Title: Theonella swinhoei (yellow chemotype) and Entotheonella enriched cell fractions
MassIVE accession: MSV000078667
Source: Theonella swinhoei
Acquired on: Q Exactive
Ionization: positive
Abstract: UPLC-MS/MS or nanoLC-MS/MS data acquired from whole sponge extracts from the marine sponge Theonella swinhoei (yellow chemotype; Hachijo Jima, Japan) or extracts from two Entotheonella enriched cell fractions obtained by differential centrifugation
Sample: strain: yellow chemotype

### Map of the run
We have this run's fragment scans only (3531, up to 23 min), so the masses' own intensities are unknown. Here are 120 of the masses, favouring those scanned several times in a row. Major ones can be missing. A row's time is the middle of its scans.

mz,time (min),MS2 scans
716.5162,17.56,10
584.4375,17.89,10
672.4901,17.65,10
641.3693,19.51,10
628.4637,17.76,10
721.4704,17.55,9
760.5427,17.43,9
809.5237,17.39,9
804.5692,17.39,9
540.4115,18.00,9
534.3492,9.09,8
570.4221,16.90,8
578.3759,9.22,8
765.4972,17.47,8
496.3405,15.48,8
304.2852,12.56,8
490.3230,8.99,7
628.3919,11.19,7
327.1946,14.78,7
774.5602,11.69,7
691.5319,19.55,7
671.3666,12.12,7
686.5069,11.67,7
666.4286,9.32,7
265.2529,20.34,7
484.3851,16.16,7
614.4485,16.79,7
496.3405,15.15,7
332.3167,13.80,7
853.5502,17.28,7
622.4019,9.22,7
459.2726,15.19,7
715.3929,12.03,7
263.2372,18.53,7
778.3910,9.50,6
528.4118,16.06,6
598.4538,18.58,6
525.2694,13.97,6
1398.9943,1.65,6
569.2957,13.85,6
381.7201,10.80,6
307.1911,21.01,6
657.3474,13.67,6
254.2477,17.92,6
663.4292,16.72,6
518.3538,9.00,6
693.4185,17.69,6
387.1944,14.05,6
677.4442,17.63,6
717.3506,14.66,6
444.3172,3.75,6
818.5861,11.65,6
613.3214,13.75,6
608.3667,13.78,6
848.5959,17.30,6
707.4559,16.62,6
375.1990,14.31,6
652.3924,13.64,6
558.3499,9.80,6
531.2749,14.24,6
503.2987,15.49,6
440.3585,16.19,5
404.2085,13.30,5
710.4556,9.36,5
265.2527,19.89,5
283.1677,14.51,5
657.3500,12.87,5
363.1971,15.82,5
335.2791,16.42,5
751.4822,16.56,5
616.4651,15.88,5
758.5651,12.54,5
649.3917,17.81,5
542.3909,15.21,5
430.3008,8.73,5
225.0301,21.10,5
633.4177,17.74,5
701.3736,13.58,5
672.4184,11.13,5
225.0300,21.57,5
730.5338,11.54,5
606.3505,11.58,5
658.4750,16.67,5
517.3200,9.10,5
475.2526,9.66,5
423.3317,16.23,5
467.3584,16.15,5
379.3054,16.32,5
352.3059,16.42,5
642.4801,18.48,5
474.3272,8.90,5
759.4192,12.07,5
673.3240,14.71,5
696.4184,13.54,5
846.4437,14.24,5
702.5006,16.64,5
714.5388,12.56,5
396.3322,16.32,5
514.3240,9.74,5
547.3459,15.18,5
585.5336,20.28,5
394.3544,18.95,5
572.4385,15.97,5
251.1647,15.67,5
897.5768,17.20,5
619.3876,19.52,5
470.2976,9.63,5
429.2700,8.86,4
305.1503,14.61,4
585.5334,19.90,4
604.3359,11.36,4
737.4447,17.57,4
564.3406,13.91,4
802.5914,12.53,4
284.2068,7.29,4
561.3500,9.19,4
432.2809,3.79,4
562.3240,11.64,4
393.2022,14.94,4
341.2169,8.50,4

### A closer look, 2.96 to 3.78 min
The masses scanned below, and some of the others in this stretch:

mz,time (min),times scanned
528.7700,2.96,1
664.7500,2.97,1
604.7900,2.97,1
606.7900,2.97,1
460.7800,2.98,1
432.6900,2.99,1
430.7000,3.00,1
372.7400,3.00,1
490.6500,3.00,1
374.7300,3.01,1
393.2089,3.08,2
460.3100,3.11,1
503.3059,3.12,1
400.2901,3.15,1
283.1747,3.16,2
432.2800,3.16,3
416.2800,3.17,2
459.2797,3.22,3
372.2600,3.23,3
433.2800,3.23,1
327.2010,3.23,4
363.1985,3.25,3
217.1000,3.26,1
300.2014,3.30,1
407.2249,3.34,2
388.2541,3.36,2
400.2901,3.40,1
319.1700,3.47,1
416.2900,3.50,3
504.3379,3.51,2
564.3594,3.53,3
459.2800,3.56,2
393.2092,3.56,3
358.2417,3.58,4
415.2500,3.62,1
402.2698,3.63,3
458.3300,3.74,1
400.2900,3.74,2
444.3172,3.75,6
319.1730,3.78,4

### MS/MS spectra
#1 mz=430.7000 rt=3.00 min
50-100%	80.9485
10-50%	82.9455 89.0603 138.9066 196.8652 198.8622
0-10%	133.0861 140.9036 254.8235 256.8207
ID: Likely inorganic or metal-containing ion. (p = 0.80)

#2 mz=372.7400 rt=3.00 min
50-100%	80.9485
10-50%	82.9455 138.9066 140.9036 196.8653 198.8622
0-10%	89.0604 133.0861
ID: Likely inorganic or metal-containing ion. (p = 0.80)

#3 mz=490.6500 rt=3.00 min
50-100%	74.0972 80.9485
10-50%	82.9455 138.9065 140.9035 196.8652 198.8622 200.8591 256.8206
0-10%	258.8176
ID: Likely inorganic or metal-containing ion. (p = 0.80)

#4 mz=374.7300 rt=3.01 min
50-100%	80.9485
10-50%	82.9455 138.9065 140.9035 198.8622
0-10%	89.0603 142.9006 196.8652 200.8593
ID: Likely inorganic or metal-containing ion. (p = 0.80)

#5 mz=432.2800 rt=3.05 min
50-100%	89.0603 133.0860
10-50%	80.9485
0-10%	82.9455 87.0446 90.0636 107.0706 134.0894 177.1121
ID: Nonaethylene glycol, OCCOCCOCCOCCOCCOCCOCCOCCOCCO or a close isomer (C18H38O10, [M+NH4]+). (p = 0.91). Likely class: Organooxygen compounds.
Candidates for C18H38O10 [M+NH4]+, with the chance of each: Nonaethylene glycol, OCCOCCOCCOCCOCCOCCOCCOCCOCCO (42%); not listed (58%)

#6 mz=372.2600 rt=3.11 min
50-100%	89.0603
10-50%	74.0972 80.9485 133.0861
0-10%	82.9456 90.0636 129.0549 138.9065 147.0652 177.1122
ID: Ion formula probably C16H38NO8+. (p = 0.51)

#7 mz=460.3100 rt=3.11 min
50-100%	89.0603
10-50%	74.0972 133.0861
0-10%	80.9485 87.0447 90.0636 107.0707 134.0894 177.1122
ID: Ion formula probably C20H46NO10+. (p = 0.57)

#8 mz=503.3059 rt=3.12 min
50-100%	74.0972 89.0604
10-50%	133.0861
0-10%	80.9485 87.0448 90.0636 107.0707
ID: Fragment formulas: 89.0604 C4H9O2+, 87.0448 C4H7O2+. [M+H]+ of C22H46O12; probably undecaethylene glycol, OCCOCCOCCOCCOCCOCCOCCOCCOCCOCCOCCO or a near isomer. (p = 0.79). Likely class: Organooxygen compounds.
Candidates for C22H46O12 [M+H]+, with the chance of each: undecaethylene glycol, OCCOCCOCCOCCOCCOCCOCCOCCOCCOCCOCCO (41%); not listed (59%)

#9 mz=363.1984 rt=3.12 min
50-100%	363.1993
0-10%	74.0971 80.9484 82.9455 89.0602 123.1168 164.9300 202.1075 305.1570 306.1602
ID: By mass alone: 123.1168 C9H15+, 89.0602 C4H9O2+, 74.0971 C4H12N+. Formula: undetermined. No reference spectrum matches.

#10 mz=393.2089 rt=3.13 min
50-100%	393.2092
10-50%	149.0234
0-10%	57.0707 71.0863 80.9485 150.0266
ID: Likely Octaethylene glycol, OCCOCCOCCOCCOCCOCCOCCOCCO (C16H34O9, [M+Na]+). Another ion of the same compound would help confirm this. (p = 0.72)

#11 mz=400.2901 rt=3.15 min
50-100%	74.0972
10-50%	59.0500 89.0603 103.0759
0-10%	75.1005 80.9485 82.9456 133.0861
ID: Fragments: 103.0759 C5H11O2+, 89.0603 C4H9O2+, 59.0500 C3H7O+. Ion formula probably C18H42NO8+. (p = 0.55)

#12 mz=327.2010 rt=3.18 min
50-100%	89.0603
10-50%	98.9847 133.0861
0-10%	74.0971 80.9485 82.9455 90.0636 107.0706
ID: heptaethylene glycol, OCCOCCOCCOCCOCCOCCOCCO; C14H30O8, [M+H]+. No standard was run. (p = 0.92). Likely class: Organooxygen compounds.
Candidates for C14H30O8 [M+H]+, with the chance of each: heptaethylene glycol, OCCOCCOCCOCCOCCOCCOCCO (92%); not listed (8%)

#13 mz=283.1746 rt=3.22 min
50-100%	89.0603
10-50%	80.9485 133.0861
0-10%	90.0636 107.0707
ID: [M+H]+ of C12H26O7; probably Hexaethylene glycol, OCCOCCOCCOCCOCCOCCO or a near isomer. (p = 0.79). Likely class: Organooxygen compounds.
Candidates for C12H26O7 [M+H]+, with the chance of each: Hexaethylene glycol, OCCOCCOCCOCCOCCOCCO (41%); not listed (59%)

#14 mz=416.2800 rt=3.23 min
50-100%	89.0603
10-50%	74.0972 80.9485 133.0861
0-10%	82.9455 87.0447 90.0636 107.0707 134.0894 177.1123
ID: By mass alone: 89.0603 C4H9O2+, 74.0972 C4H12N+. Formula: undetermined. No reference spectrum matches.

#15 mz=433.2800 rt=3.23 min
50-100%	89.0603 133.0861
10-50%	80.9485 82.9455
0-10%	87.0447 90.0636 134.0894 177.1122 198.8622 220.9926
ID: By mass alone: 89.0603 C4H9O2+, 87.0447 C4H7O2+. Ranked ion formulas (unconfirmed): C22H41O8+ 0.58. The first would be C22H40O8 as [M+H]+. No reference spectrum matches.

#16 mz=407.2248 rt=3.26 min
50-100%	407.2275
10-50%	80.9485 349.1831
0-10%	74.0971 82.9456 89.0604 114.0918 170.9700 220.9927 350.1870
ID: By mass alone: 114.0918 C6H12NO+, 89.0604 C4H9O2+, 74.0971 C4H12N+. Formula: undetermined. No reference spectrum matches.

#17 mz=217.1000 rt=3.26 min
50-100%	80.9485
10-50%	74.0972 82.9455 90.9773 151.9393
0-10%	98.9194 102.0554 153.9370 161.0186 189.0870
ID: By mass alone: 102.0554 C4H8NO2+, 74.0972 C4H12N+. Formula: undetermined. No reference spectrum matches.

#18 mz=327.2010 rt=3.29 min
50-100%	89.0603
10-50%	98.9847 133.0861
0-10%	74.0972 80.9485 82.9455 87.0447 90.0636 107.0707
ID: heptaethylene glycol, OCCOCCOCCOCCOCCOCCOCCO; C14H30O8, [M+H]+. No standard was run. (p = 0.93). Likely class: Organooxygen compounds.
Candidates for C14H30O8 [M+H]+, with the chance of each: heptaethylene glycol, OCCOCCOCCOCCOCCOCCOCCO (93%); not listed (7%)

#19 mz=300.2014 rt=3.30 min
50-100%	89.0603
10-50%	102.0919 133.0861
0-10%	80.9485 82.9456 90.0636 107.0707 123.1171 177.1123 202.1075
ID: [M+NH4]+ of C12H26O7; probably Hexaethylene glycol, OCCOCCOCCOCCOCCOCCO or a near isomer. (p = 0.76).
Candidates for C12H26O7 [M+NH4]+, with the chance of each: Hexaethylene glycol, OCCOCCOCCOCCOCCOCCO (24%); not listed (76%)

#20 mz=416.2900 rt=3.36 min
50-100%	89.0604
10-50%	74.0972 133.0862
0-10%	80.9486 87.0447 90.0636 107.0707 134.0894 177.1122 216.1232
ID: By mass alone: 89.0604 C4H9O2+, 87.0447 C4H7O2+, 74.0972 C4H12N+. Formula: undetermined. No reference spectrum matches.

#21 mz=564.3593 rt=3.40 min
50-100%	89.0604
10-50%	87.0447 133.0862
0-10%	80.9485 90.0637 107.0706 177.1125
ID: C24H50O13, [M+NH4]+: dodecaethylene glycol or an isomer (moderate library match). OCCOCCOCCOCCOCCOCCOCCOCCOCCOCCOCCOCCO. Belongs to Organic oxygen compounds > Organooxygen compounds.

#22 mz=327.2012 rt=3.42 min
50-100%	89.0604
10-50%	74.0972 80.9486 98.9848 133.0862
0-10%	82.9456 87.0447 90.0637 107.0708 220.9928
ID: heptaethylene glycol, OCCOCCOCCOCCOCCOCCOCCO or a close isomer (C14H30O8, [M+H]+). (p = 0.93). Likely class: Organooxygen compounds.
Candidates for C14H30O8 [M+H]+, with the chance of each: heptaethylene glycol, OCCOCCOCCOCCOCCOCCOCCO (45%); not listed (55%)

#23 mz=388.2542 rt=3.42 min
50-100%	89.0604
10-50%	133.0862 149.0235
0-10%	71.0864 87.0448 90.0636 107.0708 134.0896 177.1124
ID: Fragments: 177.1124 C8H17O4+, 149.0235 C8H5O3+, 89.0604 C4H9O2+, 87.0448 C4H7O2+. Octaethylene glycol, OCCOCCOCCOCCOCCOCCOCCOCCO or a close isomer (C16H34O9, [M+NH4]+). (p = 0.90). Likely class: Organooxygen compounds.
Candidates for C16H34O9 [M+NH4]+, with the chance of each: Octaethylene glycol, OCCOCCOCCOCCOCCOCCOCCOCCO (44%); not listed (56%)

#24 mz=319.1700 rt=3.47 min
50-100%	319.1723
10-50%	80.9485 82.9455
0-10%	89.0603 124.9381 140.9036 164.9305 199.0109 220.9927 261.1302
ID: By mass alone: 89.0603 C4H9O2+. Formula: undetermined. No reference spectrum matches.

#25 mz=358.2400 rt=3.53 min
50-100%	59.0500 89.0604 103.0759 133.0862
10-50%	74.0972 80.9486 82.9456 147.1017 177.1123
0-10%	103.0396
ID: By mass alone: 103.0759 C5H11O2+, 103.0396 C4H7O3+, 89.0604 C4H9O2+, 74.0972 C4H12N+, 59.0500 C3H7O+. Formula: undetermined. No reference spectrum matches.

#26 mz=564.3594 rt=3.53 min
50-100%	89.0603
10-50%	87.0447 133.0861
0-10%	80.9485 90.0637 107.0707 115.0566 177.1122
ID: [M+NH4]+ of C24H50O13. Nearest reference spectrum dodecaethylene glycol, C(COCCO)OCCOCCOCCOCCOCCOCCOCCOCCOCCOCCO; the fit is partial, so an isomer is as likely. Compound class: Organooxygen compounds.

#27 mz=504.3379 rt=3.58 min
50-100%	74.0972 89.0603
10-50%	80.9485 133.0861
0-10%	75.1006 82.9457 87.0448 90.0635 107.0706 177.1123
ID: Ion formula C22H50NO11+; adduct and structure open. (p = 0.99) Likely class: Organooxygen compounds.

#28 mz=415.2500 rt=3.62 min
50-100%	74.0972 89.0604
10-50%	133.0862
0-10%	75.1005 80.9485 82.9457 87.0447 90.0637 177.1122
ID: By mass alone: 89.0604 C4H9O2+, 74.0972 C4H12N+. Formula: undetermined. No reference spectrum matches.

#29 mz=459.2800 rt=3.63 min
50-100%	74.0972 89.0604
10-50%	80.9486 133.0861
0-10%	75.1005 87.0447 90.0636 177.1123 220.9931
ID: Ion formula probably C20H43O11+. The call may need more than this one scan. (p = 0.61).
Candidates for C20H42O11 [M+H]+, with the chance of each: decaethylene glycol, OCCOCCOCCOCCOCCOCCOCCOCCOCCOCCO (41%); not listed (59%)

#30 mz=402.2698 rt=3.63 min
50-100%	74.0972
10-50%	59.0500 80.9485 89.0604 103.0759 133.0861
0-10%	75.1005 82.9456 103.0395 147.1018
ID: Fragment formulas: 103.0759 C5H11O2+, 89.0604 C4H9O2+, 59.0500 C3H7O+. Ion formula C17H40NO9+; adduct and structure open. (p = 0.97) Likely class: Organooxygen compounds.

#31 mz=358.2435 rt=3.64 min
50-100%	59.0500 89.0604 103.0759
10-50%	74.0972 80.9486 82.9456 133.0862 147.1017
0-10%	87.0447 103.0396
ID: Ion formula C15H36NO8+; adduct and structure open. (p = 1.00) Likely class: Organooxygen compounds.

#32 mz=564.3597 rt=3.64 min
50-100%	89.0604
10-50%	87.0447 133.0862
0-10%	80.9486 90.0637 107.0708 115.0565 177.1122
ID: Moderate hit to dodecaethylene glycol, C(CO)OCCOCCOCCOCCOCCOCCOCCOCCOCCOCCOCCO; C24H50O13 as [M+NH4]+. The formula is firmer than the structure. Compound class: Organic oxygen compounds > Organooxygen compounds.

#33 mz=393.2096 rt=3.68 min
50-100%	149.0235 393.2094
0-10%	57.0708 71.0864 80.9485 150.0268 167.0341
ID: By mass alone: 71.0864 C5H11+, 57.0708 C4H9+. Formula: undetermined. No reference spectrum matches.

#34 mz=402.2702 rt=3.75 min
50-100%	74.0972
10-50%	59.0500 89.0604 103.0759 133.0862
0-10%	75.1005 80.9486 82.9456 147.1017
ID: Ion formula C17H40NO9+; adduct and structure open. (p = 0.97) Likely class: Organooxygen compounds.

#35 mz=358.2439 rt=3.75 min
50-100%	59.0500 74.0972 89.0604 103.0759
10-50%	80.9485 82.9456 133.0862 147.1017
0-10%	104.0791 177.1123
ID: Ion formula C15H36NO8+; adduct and structure open. (p = 1.00) Likely class: Organooxygen compounds.

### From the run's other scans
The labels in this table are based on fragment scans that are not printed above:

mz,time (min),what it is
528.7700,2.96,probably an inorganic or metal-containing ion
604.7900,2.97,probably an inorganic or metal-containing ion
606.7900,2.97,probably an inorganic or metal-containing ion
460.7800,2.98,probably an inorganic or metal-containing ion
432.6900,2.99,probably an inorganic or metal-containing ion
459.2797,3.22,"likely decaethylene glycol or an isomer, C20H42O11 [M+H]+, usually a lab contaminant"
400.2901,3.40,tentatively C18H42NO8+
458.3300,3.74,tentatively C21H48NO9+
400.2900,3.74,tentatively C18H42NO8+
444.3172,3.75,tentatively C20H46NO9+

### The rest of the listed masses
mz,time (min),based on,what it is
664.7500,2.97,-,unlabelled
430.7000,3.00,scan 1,probably an inorganic or metal-containing ion
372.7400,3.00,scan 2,probably an inorganic or metal-containing ion
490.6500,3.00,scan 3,probably an inorganic or metal-containing ion
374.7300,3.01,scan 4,probably an inorganic or metal-containing ion
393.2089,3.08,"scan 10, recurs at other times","likely Octaethylene glycol, C16H34O9 [M+Na]+, usually a lab contaminant (perhaps background, or a peak's tail)"
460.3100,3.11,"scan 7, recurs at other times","tentatively C20H46NO10+ (perhaps background, or a peak's tail)"
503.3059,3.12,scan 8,"likely undecaethylene glycol or an isomer, C22H46O12 [M+H]+, usually a lab contaminant"
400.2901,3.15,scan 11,tentatively C18H42NO8+
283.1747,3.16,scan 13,"likely Hexaethylene glycol or an isomer, C12H26O7 [M+H]+, usually a lab contaminant"
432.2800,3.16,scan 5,"Nonaethylene glycol or an isomer, C18H38O10 [M+NH4]+, usually a lab contaminant"
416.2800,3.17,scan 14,unlabelled
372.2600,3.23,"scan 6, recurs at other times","tentatively C16H38NO8+ (perhaps background, or a peak's tail)"
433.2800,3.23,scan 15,unlabelled
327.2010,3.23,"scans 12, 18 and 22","heptaethylene glycol, C14H30O8 [M+H]+, usually a lab contaminant"
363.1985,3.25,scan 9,unlabelled
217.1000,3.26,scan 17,unlabelled
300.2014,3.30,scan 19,"likely Hexaethylene glycol or an isomer, C12H26O7 [M+NH4]+, usually a lab contaminant"
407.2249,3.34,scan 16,unlabelled
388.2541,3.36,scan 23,"Octaethylene glycol or an isomer, C16H34O9 [M+NH4]+, usually a lab contaminant"
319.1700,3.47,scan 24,unlabelled
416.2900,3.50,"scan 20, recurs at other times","unlabelled (perhaps background, or a peak's tail)"
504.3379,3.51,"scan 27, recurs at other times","C22H50NO11+ (perhaps background, or a peak's tail)"
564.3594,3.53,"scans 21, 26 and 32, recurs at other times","tentatively dodecaethylene glycol or an isomer, C24H50O13 [M+NH4]+, usually a lab contaminant (perhaps background, or a peak's tail)"
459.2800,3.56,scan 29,tentatively C20H43O11+
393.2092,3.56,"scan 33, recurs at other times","unlabelled (perhaps background, or a peak's tail)"
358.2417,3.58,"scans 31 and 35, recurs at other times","C15H36NO8+ (perhaps background, or a peak's tail)"
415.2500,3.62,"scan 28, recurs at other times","unlabelled (perhaps background, or a peak's tail)"
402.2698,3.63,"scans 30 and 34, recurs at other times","C17H40NO9+ (perhaps background, or a peak's tail)"
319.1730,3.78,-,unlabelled